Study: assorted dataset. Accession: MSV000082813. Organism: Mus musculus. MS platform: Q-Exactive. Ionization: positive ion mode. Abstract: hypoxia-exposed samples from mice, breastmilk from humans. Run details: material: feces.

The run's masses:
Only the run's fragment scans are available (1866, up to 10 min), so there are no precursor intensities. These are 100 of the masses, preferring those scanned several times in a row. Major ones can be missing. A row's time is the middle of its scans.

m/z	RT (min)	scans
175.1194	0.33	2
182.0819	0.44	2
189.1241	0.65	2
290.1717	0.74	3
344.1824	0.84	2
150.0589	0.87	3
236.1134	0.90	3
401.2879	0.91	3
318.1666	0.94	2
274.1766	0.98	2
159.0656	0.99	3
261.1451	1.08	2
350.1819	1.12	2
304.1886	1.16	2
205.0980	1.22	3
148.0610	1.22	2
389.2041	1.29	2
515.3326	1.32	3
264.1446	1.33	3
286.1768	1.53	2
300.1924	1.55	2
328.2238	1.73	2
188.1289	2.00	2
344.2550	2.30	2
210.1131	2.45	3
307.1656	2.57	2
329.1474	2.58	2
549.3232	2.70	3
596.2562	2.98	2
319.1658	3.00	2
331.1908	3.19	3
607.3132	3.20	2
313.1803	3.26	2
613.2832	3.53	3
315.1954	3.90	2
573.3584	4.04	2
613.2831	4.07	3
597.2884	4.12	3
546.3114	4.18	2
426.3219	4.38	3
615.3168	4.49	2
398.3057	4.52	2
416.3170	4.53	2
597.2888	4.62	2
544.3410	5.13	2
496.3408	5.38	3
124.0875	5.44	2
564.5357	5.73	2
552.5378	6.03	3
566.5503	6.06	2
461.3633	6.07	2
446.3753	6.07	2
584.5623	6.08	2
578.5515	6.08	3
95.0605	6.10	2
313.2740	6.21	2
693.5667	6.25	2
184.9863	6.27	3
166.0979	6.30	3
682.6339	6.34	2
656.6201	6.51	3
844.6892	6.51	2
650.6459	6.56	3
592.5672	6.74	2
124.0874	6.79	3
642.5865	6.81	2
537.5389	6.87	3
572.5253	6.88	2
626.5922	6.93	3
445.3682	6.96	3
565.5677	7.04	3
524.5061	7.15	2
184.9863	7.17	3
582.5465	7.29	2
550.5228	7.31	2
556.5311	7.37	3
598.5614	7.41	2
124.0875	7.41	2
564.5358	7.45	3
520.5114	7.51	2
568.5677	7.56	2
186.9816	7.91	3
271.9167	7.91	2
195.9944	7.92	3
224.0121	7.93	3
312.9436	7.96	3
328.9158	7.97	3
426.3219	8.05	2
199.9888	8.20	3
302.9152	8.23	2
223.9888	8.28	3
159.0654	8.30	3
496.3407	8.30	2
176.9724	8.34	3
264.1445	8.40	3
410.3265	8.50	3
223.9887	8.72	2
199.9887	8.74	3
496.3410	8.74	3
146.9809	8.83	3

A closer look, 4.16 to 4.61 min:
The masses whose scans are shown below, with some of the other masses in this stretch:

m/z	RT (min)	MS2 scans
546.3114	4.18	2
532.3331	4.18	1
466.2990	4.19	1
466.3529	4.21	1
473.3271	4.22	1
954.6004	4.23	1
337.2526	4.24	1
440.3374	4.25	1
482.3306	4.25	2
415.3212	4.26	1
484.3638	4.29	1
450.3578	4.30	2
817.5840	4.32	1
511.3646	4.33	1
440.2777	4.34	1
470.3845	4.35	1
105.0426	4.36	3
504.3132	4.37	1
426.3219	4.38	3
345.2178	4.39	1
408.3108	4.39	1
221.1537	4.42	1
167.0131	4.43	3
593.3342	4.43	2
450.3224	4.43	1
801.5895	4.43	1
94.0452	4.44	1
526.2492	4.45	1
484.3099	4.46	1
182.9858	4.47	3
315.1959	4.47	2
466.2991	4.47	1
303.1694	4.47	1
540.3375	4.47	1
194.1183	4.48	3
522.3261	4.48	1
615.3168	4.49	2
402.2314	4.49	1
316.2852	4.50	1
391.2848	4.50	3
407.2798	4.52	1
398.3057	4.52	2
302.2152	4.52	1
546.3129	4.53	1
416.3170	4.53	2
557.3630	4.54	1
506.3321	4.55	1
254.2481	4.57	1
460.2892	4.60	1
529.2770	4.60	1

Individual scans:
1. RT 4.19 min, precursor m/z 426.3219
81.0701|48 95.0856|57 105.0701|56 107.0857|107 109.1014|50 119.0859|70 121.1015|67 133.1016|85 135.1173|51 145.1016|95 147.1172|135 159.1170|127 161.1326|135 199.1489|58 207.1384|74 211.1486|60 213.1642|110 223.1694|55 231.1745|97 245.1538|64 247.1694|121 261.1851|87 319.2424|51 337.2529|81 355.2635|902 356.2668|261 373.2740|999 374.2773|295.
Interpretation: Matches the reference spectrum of cholic acid. Formula C24H40O5, ion [M+NH4]+, structure CC(CCC(=O)O)C1CCC2C3C(O)CC4CC(O)CCC4(C)C3CC(O)C12C.
Peak assignments:
  81.0701: C6H9+
  95.0856: C7H11+
  105.0701: C8H9+
  107.0857: C8H11+
  119.0859: C9H11+
  121.1015: C9H13+
  133.1016: C10H13+
  135.1173: C10H15+
  145.1016: C11H13+
  147.1172: C11H15+
  159.1170: C12H15+
  161.1326: C12H17+
  199.1489: C15H19+
  213.1642: C16H21+
  337.2529: C24H33O+
  355.2635: C24H35O2+
  373.2740: C24H37O3+ (2 H2O + NH3 lost)

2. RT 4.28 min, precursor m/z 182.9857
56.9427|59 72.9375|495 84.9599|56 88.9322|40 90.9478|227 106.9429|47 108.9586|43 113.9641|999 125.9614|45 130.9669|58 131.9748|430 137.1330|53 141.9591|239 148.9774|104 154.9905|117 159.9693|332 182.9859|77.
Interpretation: Likely inorganic or metal-containing ion. Estimated probability 0.80.

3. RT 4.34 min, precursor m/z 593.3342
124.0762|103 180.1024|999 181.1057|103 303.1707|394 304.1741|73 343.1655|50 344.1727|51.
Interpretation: [M+H]+ of C33H44N4O6; best candidate, uncertain: Urobilinogen, CCC1=C(C)C(Cc2[nH]c(Cc3[nH]c(CC4NC(=O)C(C)=C4CC)c(C)c3CCC(=O)O)c(CCC(=O)O)c2C)NC1=O. Estimated probability 0.65. Likely class: Tetrapyrroles and derivatives.
Peak assignments:
  124.0762: C7H10NO+
  180.1024: C10H14NO2+
  303.1707: C17H23N2O3+
  343.1655: C19H23N2O4+
Ranked candidates for C33H44N4O6 [M+H]+:
  Urobilinogen, CCC1=C(C)C(Cc2[nH]c(Cc3[nH]c(CC4NC(=O)C(C)=C4CC)c(C)c3CCC(=O)O)c(CCC(=O)O)c2C)NC1=O (0.65)
  CCC1=C(C)C(Cc2[nH]c(Cc3[nH]c(CC4NC(=O)C(CC)=C4C)c(C)c3CCC(=O)O)c(CCC(=O)O)c2C)NC1=O (0.06)
  not listed (0.29)

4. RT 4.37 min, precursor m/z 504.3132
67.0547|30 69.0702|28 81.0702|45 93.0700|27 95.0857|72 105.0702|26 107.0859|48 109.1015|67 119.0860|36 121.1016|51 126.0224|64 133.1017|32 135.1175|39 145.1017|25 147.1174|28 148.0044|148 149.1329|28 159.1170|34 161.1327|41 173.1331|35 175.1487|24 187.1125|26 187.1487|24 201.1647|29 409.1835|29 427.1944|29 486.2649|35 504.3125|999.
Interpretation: Tentatively CSCCNC(=O)CCC(C)C1CCC2C3C(O)CC4CC(O)CCC4(C)C3CC(O)C12C or a related isomer (C27H47NO4S, [M+Na]+). Another ion of the same compound would help confirm this. Estimated probability 0.51.
Peak assignments:
  67.0547: C5H7+
  69.0702: C5H9+
  81.0702: C6H9+
  93.0700: C7H9+
  95.0857: C7H11+
  105.0702: C8H9+
  107.0859: C8H11+
  109.1015: C8H13+
  119.0860: C9H11+
  121.1016: C9H13+
  126.0224: C2H8NO3S+
  133.1017: C10H13+
  135.1175: C10H15+
  145.1017: C11H13+
  147.1174: C11H15+
  148.0044: C2H7NNaO3S+
  149.1329: C11H17+
  159.1170: C12H15+
  161.1327: C12H17+
  173.1331: C13H17+
  175.1487: C13H19+
  187.1125: C13H15O+
  187.1487: C14H19+
  201.1647: C15H21+
  504.3125: C27H47NNaO4S+ precursor

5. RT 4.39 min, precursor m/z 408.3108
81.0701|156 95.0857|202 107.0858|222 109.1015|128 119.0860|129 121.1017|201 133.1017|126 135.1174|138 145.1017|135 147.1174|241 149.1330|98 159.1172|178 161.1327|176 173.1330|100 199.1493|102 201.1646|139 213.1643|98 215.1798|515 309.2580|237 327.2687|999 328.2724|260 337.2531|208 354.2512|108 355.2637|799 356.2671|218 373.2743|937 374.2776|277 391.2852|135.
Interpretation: [M+NH4]+ of C24H38O4; probably 12-Ketolithocholic acid, CC(CCC(=O)O)C1CCC2C3CCC4CC(O)CCC4(C)C3CC(=O)C12C or a near isomer. Estimated probability 0.83.
Peak assignments:
  81.0701: C6H9+
  95.0857: C7H11+
  107.0858: C8H11+
  109.1015: C8H13+
  119.0860: C9H11+
  121.1017: C9H13+
  133.1017: C10H13+
  135.1174: C10H15+
  145.1017: C11H13+
  147.1174: C11H15+
  149.1330: C11H17+
  159.1172: C12H15+
  161.1327: C12H17+
  173.1330: C13H17+
  199.1493: C15H19+
  201.1646: C15H21+
  213.1643: C16H21+
  215.1798: C16H23+ (C8H19NO4 lost)
  309.2580: C23H33+
  327.2687: C23H35O+
  337.2531: C24H33O+
  355.2637: C24H35O2+ (2 H2O + NH3 lost)
  373.2743: C24H37O3+ (H2O + NH3 lost)
  391.2852: C24H39O4+ (NH3 lost)
Ranked candidates for C24H38O4 [M+NH4]+:
  12-Ketolithocholic acid, CC(CCC(=O)O)C1CCC2C3CCC4CC(O)CCC4(C)C3CC(=O)C12C (0.28)
  3a,7k-chenodeoxy-cholic-acid, CC(CCC(=O)O)C1CCC2C3C(=O)CC4CC(O)CCC4(C)C3CCC12C (0.13)
  3beta-Hydroxy-11-oxo-5beta-cholan-24-oic Acid, CC(CCC(=O)O)C1CCC2C3CCC4CC(O)CCC4(C)C3C(=O)CC12C (0.05)
  7beta-Hydroxy-12-oxo-5beta-cholan-24-oic Acid, CC(CCC(=O)O)C1CCC2C3C(O)CC4CCCCC4(C)C3CC(=O)C12C (0.04)
  CC(CCC(=O)O)C1CCC2C3CC(=O)C4CC(O)CCC4(C)C3CCC12C (0.04)
  not listed (0.46)

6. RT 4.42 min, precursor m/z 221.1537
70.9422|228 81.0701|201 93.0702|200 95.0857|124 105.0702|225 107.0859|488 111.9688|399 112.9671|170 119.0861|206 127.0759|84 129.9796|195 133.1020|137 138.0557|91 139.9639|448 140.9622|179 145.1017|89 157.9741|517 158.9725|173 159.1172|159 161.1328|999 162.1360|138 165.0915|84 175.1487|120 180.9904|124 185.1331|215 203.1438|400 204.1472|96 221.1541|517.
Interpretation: Ion C14H21O2+, likely [M+H]+ of C14H20O2; structure open. Estimated probability 0.88.
Peak assignments:
  81.0701: C6H9+ (C8H12O2 lost)
  93.0702: C7H9+ (C7H12O2 lost)
  95.0857: C7H11+ (C7H10O2 lost)
  105.0702: C8H9+ (C6H12O2 lost)
  107.0859: C8H11+ (C6H10O2 lost)
  119.0861: C9H11+ (C5H10O2 lost)
  127.0759: C7H11O2+ (C7H10 lost)
  133.1020: C10H13+ (C4H8O2 lost)
  145.1017: C11H13+ (C3H8O2 lost)
  159.1172: C12H15+ (C2H6O2 lost)
  161.1328: C12H17+ (C2H4O2 lost)
  165.0915: C10H13O2+ (C4H8 lost)
  175.1487: C13H19+ (CH2O2 lost)
  185.1331: C14H17+ (2 H2O lost)
  203.1438: C14H19O+ (H2O lost)
  221.1541: C14H21O2+ precursor

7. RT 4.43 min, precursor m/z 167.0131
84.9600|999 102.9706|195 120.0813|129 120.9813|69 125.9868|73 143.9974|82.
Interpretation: Likely calcium adduct ion: CaC5H7N2O2+. Estimated probability 0.86.

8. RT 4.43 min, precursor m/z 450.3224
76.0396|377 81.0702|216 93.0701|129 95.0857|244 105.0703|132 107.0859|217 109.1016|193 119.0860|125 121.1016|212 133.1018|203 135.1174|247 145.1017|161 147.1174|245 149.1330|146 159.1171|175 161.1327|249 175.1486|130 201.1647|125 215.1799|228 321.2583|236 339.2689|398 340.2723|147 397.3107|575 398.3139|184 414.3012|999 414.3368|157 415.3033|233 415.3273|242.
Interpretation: [M+H]+ of C26H43NO5; best candidate, uncertain: glycodeoxycholic acid, CC(CCC(=O)NCC(=O)O)C1CCC2C3CCC4CC(O)CCC4(C)C3CC(O)C12C. Estimated probability 0.60.
Peak assignments:
  76.0396: C2H6NO2+
  81.0702: C6H9+
  93.0701: C7H9+
  95.0857: C7H11+
  105.0703: C8H9+
  107.0859: C8H11+
  109.1016: C8H13+
  119.0860: C9H11+
  121.1016: C9H13+
  133.1018: C10H13+
  135.1174: C10H15+
  145.1017: C11H13+
  147.1174: C11H15+
  149.1330: C11H17+
  159.1171: C12H15+
  161.1327: C12H17+
  175.1486: C13H19+
  201.1647: C15H21+
  215.1799: C16H23+
  321.2583: C24H33+
  339.2689: C24H35O+
  414.3012: C26H40NO3+ (2 H2O lost)
Ranked candidates for C26H43NO5 [M+H]+:
  glycodeoxycholic acid, CC(CCC(=O)NCC(=O)O)C1CCC2C3CCC4CC(O)CCC4(C)C3CC(O)C12C (0.60)
  Glycoursodeoxycholic acid, CC(CCC(=O)NCC(=O)O)C1CCC2C3C(O)CC4CC(O)CCC4(C)C3CCC12C (0.08)
  not listed (0.32)

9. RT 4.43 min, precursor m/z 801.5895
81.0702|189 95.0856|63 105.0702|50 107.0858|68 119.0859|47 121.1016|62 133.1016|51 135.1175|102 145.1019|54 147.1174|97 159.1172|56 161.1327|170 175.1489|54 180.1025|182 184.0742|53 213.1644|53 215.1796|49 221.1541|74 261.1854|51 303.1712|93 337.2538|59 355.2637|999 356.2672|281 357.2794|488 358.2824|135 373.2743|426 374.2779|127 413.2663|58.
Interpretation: Small ions: 161.1327 C12H17+, 159.1172 C12H15+, 147.1174 C11H15+, 145.1019 C11H13+, 135.1175 C10H15+, 133.1016 C10H13+, 121.1016 C9H13+, 107.0858 C8H11+, 95.0856 C7H11+, 81.0702 C6H9+.

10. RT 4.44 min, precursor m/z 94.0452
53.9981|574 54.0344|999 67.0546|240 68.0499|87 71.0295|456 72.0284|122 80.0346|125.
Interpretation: Unknown.

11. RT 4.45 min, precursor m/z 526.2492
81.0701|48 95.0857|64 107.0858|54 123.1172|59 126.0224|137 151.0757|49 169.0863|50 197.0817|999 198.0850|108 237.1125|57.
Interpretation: Small ions: 123.1172 C9H15+, 107.0858 C8H11+, 95.0857 C7H11+.

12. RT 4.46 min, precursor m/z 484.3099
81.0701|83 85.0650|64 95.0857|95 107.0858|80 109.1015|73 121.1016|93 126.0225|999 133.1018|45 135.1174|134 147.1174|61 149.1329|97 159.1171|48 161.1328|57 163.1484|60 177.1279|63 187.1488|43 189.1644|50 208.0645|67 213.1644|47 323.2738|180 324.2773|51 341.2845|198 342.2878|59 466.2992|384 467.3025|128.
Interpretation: Putatively Taurolithocholic acid (C26H45NO5S, [M+H]+): CC(CCC(=O)NCCS(=O)(=O)O)C1CCC2C3CCC4CC(O)CCC4(C)C3CCC12C.
Peak assignments:
  81.0701: C6H9+
  85.0650: C5H9O+
  95.0857: C7H11+
  107.0858: C8H11+
  109.1015: C8H13+
  121.1016: C9H13+
  126.0225: C2H8NO3S+
  133.1018: C10H13+
  135.1174: C10H15+
  147.1174: C11H15+
  149.1329: C11H17+
  159.1171: C12H15+
  161.1328: C12H17+
  163.1484: C12H19+
  177.1279: C12H17O+
  187.1488: C14H19+
  189.1644: C14H21+
  208.0645: C7H14NO4S+
  213.1644: C16H21+
  323.2738: C24H35+
  341.2845: C24H37O+
  466.2992: C26H44NO4S+ (H2O lost)

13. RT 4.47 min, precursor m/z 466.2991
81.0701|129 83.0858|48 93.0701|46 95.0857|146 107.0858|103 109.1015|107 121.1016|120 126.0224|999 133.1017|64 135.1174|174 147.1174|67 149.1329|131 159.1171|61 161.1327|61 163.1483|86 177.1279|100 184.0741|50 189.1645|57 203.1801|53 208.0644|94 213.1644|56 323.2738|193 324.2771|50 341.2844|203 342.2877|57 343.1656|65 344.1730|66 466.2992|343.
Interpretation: Elutes with scan 12, and the two masses fit one molecule, C26H45NO5S, as [M+H]+ there and [M+H-H2O]+ here. So this ion is probably C26H44NO4S+.
Peak assignments:
  81.0701: C6H9+
  83.0858: C6H11+
  93.0701: C7H9+
  95.0857: C7H11+
  107.0858: C8H11+
  109.1015: C8H13+
  121.1016: C9H13+
  126.0224: C2H8NO3S+
  133.1017: C10H13+
  135.1174: C10H15+
  147.1174: C11H15+
  149.1329: C11H17+
  159.1171: C12H15+
  161.1327: C12H17+
  163.1483: C12H19+
  177.1279: C12H17O+
  189.1645: C14H21+
  203.1801: C15H23+
  208.0644: C7H14NO4S+
  213.1644: C16H21+
  323.2738: C24H35+
  341.2844: C24H37O+ (C2H7NO3S lost)
  466.2992: C26H44NO4S+ precursor

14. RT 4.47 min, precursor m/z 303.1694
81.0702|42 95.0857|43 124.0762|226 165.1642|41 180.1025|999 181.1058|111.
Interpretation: Best ion formula, uncertain: C17H23N2O3+. Estimated probability 0.53.
Peak assignments:
  81.0702: C6H9+
  95.0857: C7H11+
  124.0762: C7H10NO+ (C10H13NO2 lost)
  180.1025: C10H14NO2+ (C7H9NO lost)

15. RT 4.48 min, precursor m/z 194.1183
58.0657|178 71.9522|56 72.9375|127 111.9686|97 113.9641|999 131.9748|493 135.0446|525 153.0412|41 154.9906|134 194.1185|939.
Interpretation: Best ion formula, uncertain: C11H16NO2+. This scan alone may not settle the call. Some main peaks are unassigned, so the spectrum may be mixed.

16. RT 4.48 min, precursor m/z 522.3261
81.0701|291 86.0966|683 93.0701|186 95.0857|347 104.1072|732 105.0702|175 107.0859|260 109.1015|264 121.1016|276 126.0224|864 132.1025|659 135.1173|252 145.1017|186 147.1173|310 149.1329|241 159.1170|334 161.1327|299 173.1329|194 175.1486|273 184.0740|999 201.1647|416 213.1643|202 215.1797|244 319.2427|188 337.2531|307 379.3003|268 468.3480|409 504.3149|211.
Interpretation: Formula candidates: C29H48NO5S+ 0.89. If C29H48NO5S+: fragment formulas: 504.3149 C29H46NO4S+, 379.3003 C27H39O+, 337.2531 C24H33O+, 215.1797 C16H23+, 213.1643 C16H21+, 201.1647 C15H21+, 175.1486 C13H19+, 173.1329 C13H17+, 161.1327 C12H17+, 159.1170 C12H15+, 149.1329 C11H17+, 147.1173 C11H15+, 145.1017 C11H13+, 135.1173 C10H15+, 132.1025 C6H14NO2+, 126.0224 C2H8NO3S+, 121.1016 C9H13+, 109.1015 C8H13+, 107.0859 C8H11+, 105.0702 C8H9+, 104.1072 C5H14NO+, 95.0857 C7H11+, 93.0701 C7H9+, 86.0966 C5H12N+, 81.0701 C6H9+. Precursor loses H2O to 504.3149.

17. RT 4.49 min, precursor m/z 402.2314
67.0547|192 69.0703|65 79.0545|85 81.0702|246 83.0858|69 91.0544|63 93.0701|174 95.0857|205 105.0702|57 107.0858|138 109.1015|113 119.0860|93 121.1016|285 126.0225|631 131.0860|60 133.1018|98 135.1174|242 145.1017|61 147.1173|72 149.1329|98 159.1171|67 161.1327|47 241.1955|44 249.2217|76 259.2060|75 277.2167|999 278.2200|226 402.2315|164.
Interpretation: Tentatively the lipid FA 18:3;O amide of taurine (C20H35NO5S, [M+H]+). Estimated probability 0.62.
Peak assignments:
  67.0547: C5H7+
  69.0703: C5H9+
  79.0545: C6H7+
  81.0702: C6H9+
  83.0858: C6H11+
  91.0544: C7H7+
  93.0701: C7H9+
  95.0857: C7H11+
  105.0702: C8H9+
  107.0858: C8H11+
  109.1015: C8H13+
  119.0860: C9H11+
  121.1016: C9H13+
  126.0225: C2H8NO3S+
  131.0860: C10H11+
  133.1018: C10H13+
  135.1174: C10H15+
  145.1017: C11H13+
  147.1173: C11H15+
  149.1329: C11H17+
  159.1171: C12H15+
  161.1327: C12H17+
  241.1955: C18H25+
  249.2217: C17H29O+ (C3H7NO4S lost)
  259.2060: C18H27O+
  277.2167: C18H29O2+ (C2H7NO3S lost)
  402.2315: C20H36NO5S+ precursor

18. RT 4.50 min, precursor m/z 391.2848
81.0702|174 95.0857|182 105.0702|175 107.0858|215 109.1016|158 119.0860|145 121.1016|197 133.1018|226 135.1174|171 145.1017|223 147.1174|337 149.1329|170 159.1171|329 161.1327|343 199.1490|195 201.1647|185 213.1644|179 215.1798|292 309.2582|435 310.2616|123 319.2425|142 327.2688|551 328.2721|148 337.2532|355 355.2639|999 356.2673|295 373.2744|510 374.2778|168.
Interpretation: 12-Ketolithocholic acid, C24H38O4, [M+H]+, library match (level 2). SMILES CC(CCC(=O)O)C1CCC2C3CCC4CC(O)CCC4(C)C3CC(=O)C12C Isomers are not excluded.
Peak assignments:
  95.0857: C7H11+
  105.0702: C8H9+
  107.0858: C8H11+
  109.1016: C8H13+
  119.0860: C9H11+
  121.1016: C9H13+
  133.1018: C10H13+
  135.1174: C10H15+
  145.1017: C11H13+
  147.1174: C11H15+
  149.1329: C11H17+
  159.1171: C12H15+
  161.1327: C12H17+
  199.1490: C15H19+ (C9H20O4 lost)
  201.1647: C15H21+ (C9H18O4 lost)
  213.1644: C16H21+ (C8H18O4 lost)
  215.1798: C16H23+ (C8H16O4 lost)
  309.2582: C23H33+
  319.2425: C24H31+
  327.2688: C23H35O+ (CH2O2 + H2O lost)
  337.2532: C24H33O+ (3 H2O lost)
  355.2639: C24H35O2+ (2 H2O lost)
  373.2744: C24H37O3+ (H2O lost)

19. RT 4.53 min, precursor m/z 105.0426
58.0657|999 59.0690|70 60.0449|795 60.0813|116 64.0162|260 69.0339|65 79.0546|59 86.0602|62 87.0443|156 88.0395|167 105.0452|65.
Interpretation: Ion formula C4H6N2Na+; adduct and structure open. Another ion of the same compound would help confirm this. Some main peaks are unassigned, so the spectrum may be mixed.

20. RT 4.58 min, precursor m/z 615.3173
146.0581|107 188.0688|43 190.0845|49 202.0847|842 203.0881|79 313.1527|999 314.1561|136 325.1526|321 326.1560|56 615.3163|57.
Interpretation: This mass peaks at the same time as that of scan 3, and together they fit one molecule, C33H44N4O6, as [M+H]+ there and [M+Na]+ here. [M+Na]+ of C33H44N4O6, probably Urobilinogen, CCC1=C(C)C(Cc2[nH]c(Cc3[nH]c(CC4NC(=O)C(C)=C4CC)c(C)c3CCC(=O)O)c(CCC(=O)O)c2C)NC1=O. Estimated probability 0.73. Likely class: Tetrapyrroles and derivatives.
Peak assignments:
  146.0581: C7H9NNaO+
  188.0688: C9H11NNaO2+
  190.0845: C9H13NNaO2+
  202.0847: C10H13NNaO2+
  615.3163: C33H44N4NaO6+ precursor
Ranked candidates for C33H44N4O6 [M+Na]+:
  Urobilinogen, CCC1=C(C)C(Cc2[nH]c(Cc3[nH]c(CC4NC(=O)C(C)=C4CC)c(C)c3CCC(=O)O)c(CCC(=O)O)c2C)NC1=O (0.73)
  CCC1=C(C)C(Cc2[nH]c(Cc3[nH]c(CC4NC(=O)C(CC)=C4C)c(C)c3CCC(=O)O)c(CCC(=O)O)c2C)NC1=O (0.08)
  not listed (0.19)

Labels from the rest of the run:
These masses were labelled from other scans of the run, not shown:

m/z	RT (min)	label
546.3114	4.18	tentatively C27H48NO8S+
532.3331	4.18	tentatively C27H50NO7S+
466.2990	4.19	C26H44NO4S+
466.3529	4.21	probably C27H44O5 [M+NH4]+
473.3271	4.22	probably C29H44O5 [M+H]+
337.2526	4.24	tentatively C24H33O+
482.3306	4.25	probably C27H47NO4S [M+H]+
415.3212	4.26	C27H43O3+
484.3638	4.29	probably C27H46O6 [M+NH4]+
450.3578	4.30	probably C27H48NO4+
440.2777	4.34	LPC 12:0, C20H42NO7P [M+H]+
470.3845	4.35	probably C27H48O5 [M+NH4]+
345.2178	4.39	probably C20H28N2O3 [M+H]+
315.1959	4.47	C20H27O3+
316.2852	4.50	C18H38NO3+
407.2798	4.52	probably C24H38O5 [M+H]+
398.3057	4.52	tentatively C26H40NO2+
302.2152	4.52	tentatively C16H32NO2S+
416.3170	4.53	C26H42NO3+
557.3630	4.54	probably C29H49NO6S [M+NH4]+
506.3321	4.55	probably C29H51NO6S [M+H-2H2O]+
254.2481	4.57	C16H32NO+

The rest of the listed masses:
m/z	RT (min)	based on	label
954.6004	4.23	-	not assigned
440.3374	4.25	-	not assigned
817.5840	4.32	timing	probably [2M+H]+ of the molecule that gives 426.3219 (putatively cholic acid)
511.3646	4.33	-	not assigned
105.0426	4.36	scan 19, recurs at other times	probably C4H6N2Na+ (the spectrum may be mixed) (perhaps background, or a peak's tail)
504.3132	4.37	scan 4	tentatively CSCCNC(=O)CCC(C)C1CCC2C3C(O)CC4CC(O)CCC4(C)C3CC(O)C12C or an isomer, C27H47NO4S [M+Na]+
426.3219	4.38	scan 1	putatively cholic acid, C24H40O5 [M+NH4]+
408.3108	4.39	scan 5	likely 12-Ketolithocholic acid or an isomer, C24H38O4 [M+NH4]+
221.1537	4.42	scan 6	probably C14H20O2 [M+H]+
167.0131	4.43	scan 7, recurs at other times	probably a calcium adduct ion (perhaps background, or a peak's tail)
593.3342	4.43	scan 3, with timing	probably [M+H]+ of the molecule that gives 615.3168 (likely Urobilinogen)
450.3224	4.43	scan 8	tentatively glycodeoxycholic acid, C26H43NO5 [M+H]+
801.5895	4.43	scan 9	not assigned
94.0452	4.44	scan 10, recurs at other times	not assigned (perhaps background, or a peak's tail)
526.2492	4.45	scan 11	not assigned
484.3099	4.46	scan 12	putatively Taurolithocholic acid, C26H45NO5S [M+H]+
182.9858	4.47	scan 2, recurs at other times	probably an inorganic or metal-containing ion (perhaps background, or a peak's tail)
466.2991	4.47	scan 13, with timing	probably [M+H-H2O]+ of the molecule that gives 484.3099 (putatively Taurolithocholic acid)
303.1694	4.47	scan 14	tentatively C17H23N2O3+
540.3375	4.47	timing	probably [M+H]+ of the molecule that gives 557.3630 (C29H49NO6S)
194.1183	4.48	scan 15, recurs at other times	tentatively C11H16NO2+ (the spectrum may be mixed) (perhaps background, or a peak's tail)
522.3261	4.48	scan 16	not assigned
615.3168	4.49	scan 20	likely Urobilinogen, C33H44N4O6 [M+Na]+
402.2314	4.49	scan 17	tentatively FA 18:3;O amide of taurine, C20H35NO5S [M+H]+
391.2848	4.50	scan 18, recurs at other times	putatively 12-Ketolithocholic acid, C24H38O4 [M+H]+ (perhaps background, or a peak's tail)
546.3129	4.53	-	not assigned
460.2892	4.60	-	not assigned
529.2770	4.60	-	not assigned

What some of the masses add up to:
- At 4.38 min, 2 masses probably come from one molecule, putatively cholic acid (C24H40O5): 426.3219 [M+NH4]+ and 817.5840 [2M+H]+.
- At 4.46 min, 2 masses probably come from one molecule, putatively Taurolithocholic acid (C26H45NO5S): 484.3099 [M+H]+ and 466.2991 [M+H-H2O]+.
- At 4.49 min, 2 masses probably come from one molecule, likely Urobilinogen (C33H44N4O6): 615.3168 [M+Na]+ and 593.3342 [M+H]+.
- At 4.54 min, 2 masses probably come from one molecule, C29H49NO6S: 557.3630 [M+NH4]+ and 540.3375 [M+H]+.